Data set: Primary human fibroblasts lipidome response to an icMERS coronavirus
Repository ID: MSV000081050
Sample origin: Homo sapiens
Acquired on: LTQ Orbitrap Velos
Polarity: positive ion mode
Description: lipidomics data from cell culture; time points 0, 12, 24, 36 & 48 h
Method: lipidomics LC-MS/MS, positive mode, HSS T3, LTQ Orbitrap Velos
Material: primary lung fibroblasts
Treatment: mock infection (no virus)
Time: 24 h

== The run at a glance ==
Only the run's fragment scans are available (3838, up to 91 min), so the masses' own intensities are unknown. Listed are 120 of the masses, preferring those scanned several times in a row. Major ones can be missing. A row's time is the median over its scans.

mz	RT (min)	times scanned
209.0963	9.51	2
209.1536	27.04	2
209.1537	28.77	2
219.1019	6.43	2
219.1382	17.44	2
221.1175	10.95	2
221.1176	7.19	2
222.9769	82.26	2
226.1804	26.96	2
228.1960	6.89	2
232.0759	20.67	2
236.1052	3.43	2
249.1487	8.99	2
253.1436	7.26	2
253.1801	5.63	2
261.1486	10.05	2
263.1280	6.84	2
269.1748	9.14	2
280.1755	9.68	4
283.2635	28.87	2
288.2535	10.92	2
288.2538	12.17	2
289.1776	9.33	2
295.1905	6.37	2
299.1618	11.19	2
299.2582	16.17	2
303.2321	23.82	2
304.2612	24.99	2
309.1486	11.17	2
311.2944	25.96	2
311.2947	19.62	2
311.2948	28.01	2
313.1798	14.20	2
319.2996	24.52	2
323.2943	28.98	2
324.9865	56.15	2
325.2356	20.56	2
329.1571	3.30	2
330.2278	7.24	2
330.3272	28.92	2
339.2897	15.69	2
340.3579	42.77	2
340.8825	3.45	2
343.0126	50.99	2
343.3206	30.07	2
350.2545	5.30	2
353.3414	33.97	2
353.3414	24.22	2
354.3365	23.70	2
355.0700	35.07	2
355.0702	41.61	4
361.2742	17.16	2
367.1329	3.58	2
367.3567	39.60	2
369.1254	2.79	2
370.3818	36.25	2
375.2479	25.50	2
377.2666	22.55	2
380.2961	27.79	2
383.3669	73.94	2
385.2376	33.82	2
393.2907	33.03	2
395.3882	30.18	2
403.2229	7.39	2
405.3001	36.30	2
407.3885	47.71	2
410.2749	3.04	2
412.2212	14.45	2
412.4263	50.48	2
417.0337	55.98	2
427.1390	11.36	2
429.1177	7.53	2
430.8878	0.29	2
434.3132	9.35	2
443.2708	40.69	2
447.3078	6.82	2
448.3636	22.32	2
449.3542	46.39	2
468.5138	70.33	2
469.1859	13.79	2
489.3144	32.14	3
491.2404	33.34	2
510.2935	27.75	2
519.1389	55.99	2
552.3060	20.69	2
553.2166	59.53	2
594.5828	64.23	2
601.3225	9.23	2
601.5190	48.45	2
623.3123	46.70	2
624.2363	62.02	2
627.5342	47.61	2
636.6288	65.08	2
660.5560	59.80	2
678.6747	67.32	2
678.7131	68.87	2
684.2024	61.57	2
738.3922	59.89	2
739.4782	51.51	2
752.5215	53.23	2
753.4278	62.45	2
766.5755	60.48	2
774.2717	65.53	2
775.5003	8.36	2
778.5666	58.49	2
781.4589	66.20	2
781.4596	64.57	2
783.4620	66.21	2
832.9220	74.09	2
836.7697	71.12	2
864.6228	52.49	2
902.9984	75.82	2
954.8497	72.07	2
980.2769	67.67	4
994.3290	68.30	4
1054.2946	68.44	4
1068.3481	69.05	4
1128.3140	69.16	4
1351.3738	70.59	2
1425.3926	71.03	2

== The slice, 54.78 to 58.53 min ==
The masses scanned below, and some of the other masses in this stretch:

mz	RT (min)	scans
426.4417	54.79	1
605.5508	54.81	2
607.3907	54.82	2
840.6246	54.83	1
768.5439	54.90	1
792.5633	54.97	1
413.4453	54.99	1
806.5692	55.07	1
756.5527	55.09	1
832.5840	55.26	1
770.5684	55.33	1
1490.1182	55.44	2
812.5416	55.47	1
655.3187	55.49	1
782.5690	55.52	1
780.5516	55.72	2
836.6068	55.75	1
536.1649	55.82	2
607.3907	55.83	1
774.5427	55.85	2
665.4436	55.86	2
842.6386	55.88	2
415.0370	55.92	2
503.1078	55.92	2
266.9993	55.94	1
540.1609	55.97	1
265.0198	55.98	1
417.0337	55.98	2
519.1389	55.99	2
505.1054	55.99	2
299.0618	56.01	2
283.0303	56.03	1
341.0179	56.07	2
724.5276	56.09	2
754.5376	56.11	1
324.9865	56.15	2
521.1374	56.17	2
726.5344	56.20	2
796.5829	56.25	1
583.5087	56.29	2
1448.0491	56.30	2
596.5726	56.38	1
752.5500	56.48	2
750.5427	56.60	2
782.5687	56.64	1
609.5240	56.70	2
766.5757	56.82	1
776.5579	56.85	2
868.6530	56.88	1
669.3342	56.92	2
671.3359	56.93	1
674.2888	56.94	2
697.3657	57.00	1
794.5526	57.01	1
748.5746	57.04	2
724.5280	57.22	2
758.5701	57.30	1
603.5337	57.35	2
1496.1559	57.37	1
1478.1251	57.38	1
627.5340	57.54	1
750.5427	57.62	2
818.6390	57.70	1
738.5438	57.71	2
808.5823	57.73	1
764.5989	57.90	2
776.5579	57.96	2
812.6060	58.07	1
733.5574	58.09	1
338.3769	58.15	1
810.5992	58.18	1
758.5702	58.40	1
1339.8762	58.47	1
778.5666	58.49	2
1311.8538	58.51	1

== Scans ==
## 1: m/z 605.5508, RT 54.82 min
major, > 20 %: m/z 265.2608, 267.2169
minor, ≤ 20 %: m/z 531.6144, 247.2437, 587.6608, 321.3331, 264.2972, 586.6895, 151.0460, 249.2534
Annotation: Ion formula probably C39H73O4+.

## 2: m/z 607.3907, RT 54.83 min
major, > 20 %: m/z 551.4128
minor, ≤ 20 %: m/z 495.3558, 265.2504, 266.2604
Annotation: Ion formula probably C38H56O4P+. This scan alone may not settle the call.

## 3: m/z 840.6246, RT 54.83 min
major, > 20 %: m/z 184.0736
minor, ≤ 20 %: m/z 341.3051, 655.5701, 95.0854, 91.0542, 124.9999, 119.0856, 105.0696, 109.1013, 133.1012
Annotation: Small ions: 133.1012 C10H13+, 119.0856 C9H11+, 109.1013 C8H13+, 105.0696 C8H9+, 95.0854 C7H11+, 91.0542 C7H7+.

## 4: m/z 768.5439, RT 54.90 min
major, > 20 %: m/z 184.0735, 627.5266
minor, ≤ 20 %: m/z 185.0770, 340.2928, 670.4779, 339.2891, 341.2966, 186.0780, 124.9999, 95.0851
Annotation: Ion formula probably C43H77NO8P+. What was isolated is the M+2 isotope of that ion.

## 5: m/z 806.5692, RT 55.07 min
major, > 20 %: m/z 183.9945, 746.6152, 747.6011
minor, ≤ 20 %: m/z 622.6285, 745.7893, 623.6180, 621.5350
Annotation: Ion formula probably C46H81NO8P+. This scan alone may not settle the call.

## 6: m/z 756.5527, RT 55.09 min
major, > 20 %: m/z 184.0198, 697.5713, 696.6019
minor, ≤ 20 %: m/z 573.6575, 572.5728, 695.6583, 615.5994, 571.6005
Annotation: Ion formula probably C42H79NO8P+. This scan alone may not settle the call. Much of the strong signal is not assigned to this ion.

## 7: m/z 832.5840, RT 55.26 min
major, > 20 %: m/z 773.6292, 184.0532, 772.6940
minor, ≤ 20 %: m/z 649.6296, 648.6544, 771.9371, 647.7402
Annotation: Ion formula probably C48H83NO8P+. This scan alone may not settle the call. Much of the strong signal is not assigned to this ion.

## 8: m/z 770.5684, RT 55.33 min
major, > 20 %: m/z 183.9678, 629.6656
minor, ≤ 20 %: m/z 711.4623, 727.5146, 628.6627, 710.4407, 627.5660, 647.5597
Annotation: Ion formula probably C43H81NO8P+. Much of the strong signal is not assigned to this ion.

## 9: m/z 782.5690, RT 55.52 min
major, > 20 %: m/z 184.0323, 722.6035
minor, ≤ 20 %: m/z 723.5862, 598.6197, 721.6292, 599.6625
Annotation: Ion formula probably C44H81NO8P+. This scan alone may not settle the call.

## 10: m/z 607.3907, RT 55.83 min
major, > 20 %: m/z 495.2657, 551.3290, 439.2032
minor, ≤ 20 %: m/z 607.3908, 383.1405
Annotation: Ion C38H56O4P+, likely [M+H]+ of C38H55O4P; structure open. Class: Organic phosphoric acids and derivatives.
Fragment ions: 607.3908 precursor | 551.3290 C34H48O4P+ (C4H8 lost) | 495.2657 C30H40O4P+ (C8H16 lost) | 439.2032 C26H32O4P+ (C12H24 lost)
Candidates for C38H55O4P [M+H]+, with the chance of each: CC(C)(C)c1ccc(OP(=O)(Oc2ccc(C(C)(C)C)cc2C(C)(C)C)Oc2ccc(C(C)(C)C)cc2C(C)(C)C)cc1 (in silico) 16% | (2-tert-butylphenyl) bis(2,4-ditert-butylphenyl) phosphate, CC(C)(C)c1ccc(OP(=O)(Oc2ccccc2C(C)(C)C)Oc2ccc(C(C)(C)C)cc2C(C)(C)C)c(C(C)(C)C)c1 4% | not listed 80%

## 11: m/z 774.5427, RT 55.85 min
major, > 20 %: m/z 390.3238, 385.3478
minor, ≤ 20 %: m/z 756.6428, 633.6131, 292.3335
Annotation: Composition C45H77NO7P+; not identified further. Class: Glycerophospholipids. This scan alone may not settle the call.
Fragment ions: 385.3478 C27H45O+

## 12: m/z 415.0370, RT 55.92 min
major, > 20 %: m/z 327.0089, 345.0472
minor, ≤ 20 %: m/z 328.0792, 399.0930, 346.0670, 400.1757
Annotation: Reads as inorganic or metal-containing ion. This scan alone may not settle the call.

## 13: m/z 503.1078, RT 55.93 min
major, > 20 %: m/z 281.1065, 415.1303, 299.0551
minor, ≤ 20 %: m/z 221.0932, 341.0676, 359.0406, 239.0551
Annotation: Reads as siloxane background ion. This scan alone may not settle the call.

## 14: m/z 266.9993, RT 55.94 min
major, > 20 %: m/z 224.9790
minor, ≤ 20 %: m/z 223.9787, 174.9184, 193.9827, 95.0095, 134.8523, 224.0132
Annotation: Reads as inorganic or metal-containing ion.

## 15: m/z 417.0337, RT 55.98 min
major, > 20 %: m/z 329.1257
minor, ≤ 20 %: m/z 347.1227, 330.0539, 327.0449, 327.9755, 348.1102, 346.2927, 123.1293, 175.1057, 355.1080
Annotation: Reads as inorganic or metal-containing ion. This scan alone may not settle the call.

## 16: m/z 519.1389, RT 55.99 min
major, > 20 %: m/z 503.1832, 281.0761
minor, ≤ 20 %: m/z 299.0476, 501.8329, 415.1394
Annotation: Reads as siloxane background ion. This scan alone may not settle the call.

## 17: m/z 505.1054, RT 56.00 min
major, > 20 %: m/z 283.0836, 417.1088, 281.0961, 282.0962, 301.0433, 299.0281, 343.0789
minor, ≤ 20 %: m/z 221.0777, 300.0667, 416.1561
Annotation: Reads as siloxane background ion. This scan alone may not settle the call.

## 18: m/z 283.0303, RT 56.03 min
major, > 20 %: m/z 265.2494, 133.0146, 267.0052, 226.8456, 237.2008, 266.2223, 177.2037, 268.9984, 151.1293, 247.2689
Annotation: Unknown.

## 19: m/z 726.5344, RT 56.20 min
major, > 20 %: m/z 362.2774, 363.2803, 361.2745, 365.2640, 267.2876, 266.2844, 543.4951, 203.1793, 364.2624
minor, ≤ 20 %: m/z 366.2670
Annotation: Ion formula probably C41H75NO7P+. Class: Glycerophospholipids. What was isolated is the M+2 isotope of that ion.

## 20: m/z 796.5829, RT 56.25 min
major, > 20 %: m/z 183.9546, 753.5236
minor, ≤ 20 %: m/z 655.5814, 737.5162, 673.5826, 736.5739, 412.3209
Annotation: Ion formula probably C45H83NO8P+. This scan alone may not settle the call.

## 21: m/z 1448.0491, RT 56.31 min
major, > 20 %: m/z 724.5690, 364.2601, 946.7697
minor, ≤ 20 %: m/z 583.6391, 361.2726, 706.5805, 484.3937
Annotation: Composition C82H149N2O14P2+; not identified further. This ion alone may not settle the call. Much of the strong signal is not assigned to this ion.

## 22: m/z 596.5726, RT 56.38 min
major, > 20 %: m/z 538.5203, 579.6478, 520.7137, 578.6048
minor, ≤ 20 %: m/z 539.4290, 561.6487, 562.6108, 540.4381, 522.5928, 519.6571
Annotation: Reads as inorganic or metal-containing ion.

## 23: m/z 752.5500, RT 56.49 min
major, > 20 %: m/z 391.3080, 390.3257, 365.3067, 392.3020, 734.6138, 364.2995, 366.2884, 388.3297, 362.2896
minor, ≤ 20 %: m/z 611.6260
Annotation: Ion formula probably C43H77NO7P+. What was isolated is the M+2 isotope of that ion.

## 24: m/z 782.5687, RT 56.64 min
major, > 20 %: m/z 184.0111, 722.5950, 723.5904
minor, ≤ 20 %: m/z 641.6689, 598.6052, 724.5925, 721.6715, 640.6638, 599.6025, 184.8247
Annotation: Ion formula probably C44H81NO8P+. This scan alone may not settle the call. Much of the strong signal is not assigned to this ion.

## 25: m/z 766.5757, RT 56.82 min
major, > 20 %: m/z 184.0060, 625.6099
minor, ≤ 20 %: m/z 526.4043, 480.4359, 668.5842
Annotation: Ion formula probably C44H81NO7P+. This scan alone may not settle the call.

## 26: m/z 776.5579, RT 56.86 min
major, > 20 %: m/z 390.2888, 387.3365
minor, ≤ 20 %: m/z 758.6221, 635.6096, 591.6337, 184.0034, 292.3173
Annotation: Composition C45H79NO7P+; not identified further. Class: Glycerophospholipids. This scan alone may not settle the call.

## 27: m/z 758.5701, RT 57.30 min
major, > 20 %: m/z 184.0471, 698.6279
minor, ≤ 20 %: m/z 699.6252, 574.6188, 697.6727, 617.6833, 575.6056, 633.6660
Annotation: Ion formula probably C42H81NO8P+. This scan alone may not settle the call. Much of the strong signal is not assigned to this ion.

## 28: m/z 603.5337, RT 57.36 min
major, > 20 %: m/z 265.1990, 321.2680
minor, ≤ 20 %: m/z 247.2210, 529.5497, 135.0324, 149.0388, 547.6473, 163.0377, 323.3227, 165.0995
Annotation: Composition C39H71O4+; not identified further. This scan alone may not settle the call. Much of the strong signal is not assigned to this ion.

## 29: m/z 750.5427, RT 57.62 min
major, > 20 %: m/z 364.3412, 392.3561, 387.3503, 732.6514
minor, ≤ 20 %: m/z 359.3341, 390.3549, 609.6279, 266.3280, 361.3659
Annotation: Composition C43H77NO7P+; not identified further. This scan alone may not settle the call.

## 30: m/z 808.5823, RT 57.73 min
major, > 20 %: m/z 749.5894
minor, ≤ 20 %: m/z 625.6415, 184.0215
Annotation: Ion formula probably C46H83NO8P+. This scan alone may not settle the call.

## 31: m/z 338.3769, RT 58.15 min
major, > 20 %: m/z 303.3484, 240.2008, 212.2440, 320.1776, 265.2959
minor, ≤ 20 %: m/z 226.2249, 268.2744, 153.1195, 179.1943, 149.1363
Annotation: Unassigned.

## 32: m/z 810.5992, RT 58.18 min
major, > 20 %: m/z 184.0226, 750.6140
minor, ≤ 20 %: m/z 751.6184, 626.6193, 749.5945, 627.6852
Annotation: Ion formula probably C46H85NO8P+. This scan alone may not settle the call.

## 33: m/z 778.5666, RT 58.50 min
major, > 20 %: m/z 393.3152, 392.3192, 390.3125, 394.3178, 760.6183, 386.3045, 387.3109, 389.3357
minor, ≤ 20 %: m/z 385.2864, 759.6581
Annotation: Ion formula probably C45H79NO7P+. What was isolated is the M+2 isotope of that ion.

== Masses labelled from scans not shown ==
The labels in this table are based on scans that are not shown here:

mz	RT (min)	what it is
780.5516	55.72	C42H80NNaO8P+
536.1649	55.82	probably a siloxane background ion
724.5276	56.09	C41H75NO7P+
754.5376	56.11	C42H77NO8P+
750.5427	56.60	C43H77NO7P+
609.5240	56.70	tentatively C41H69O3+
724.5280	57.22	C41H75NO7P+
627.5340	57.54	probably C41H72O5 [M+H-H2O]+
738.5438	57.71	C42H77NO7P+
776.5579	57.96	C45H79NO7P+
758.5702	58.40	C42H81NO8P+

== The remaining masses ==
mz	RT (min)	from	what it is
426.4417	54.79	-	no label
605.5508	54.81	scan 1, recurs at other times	tentatively C39H73O4+ (perhaps background, or a peak's tail)
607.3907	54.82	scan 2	tentatively C38H56O4P+
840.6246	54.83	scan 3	no label
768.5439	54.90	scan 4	perhaps an isotope peak of C43H77NO8P+
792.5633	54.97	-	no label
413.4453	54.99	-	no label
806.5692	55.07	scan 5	tentatively C46H81NO8P+
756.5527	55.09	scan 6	tentatively C42H79NO8P+ (the spectrum may be mixed)
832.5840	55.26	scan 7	tentatively C48H83NO8P+ (the spectrum may be mixed)
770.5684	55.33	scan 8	tentatively C43H81NO8P+ (the spectrum may be mixed)
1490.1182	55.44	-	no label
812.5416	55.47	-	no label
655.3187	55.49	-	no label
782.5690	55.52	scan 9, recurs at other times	tentatively C44H81NO8P+ (perhaps background, or a peak's tail)
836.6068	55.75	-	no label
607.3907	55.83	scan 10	probably C38H55O4P [M+H]+
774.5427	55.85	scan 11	probably C45H77NO7P+
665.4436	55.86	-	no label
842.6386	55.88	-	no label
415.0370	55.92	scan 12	probably an inorganic or metal-containing ion
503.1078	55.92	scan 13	probably a siloxane background ion
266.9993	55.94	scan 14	probably an inorganic or metal-containing ion
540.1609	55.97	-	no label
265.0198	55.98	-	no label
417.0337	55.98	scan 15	probably an inorganic or metal-containing ion
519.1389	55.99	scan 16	probably a siloxane background ion
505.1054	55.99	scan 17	probably a siloxane background ion
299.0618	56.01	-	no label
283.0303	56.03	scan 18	no label
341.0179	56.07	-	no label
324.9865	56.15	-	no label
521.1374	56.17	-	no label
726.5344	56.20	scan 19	perhaps an isotope peak of C41H75NO7P+
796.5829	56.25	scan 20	tentatively C45H83NO8P+
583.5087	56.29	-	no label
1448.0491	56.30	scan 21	probably C82H149N2O14P2+ (the spectrum may be mixed)
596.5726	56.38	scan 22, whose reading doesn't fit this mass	no label
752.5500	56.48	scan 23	perhaps an isotope peak of C43H77NO7P+
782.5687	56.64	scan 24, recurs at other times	tentatively C44H81NO8P+ (the spectrum may be mixed) (perhaps background, or a peak's tail)
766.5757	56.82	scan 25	tentatively C44H81NO7P+
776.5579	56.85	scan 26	probably C45H79NO7P+
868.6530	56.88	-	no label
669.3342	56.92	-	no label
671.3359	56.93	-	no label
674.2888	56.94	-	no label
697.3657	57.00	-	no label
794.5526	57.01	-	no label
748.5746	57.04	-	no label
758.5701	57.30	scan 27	tentatively C42H81NO8P+ (the spectrum may be mixed)
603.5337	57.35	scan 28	probably C39H71O4+ (the spectrum may be mixed)
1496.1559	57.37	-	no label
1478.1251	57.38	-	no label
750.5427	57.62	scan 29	probably C43H77NO7P+
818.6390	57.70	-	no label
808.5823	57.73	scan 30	tentatively C46H83NO8P+
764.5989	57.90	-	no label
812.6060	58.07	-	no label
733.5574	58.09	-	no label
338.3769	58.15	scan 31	no label
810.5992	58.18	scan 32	tentatively C46H85NO8P+
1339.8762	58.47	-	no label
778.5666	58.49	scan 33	perhaps an isotope peak of C45H79NO7P+
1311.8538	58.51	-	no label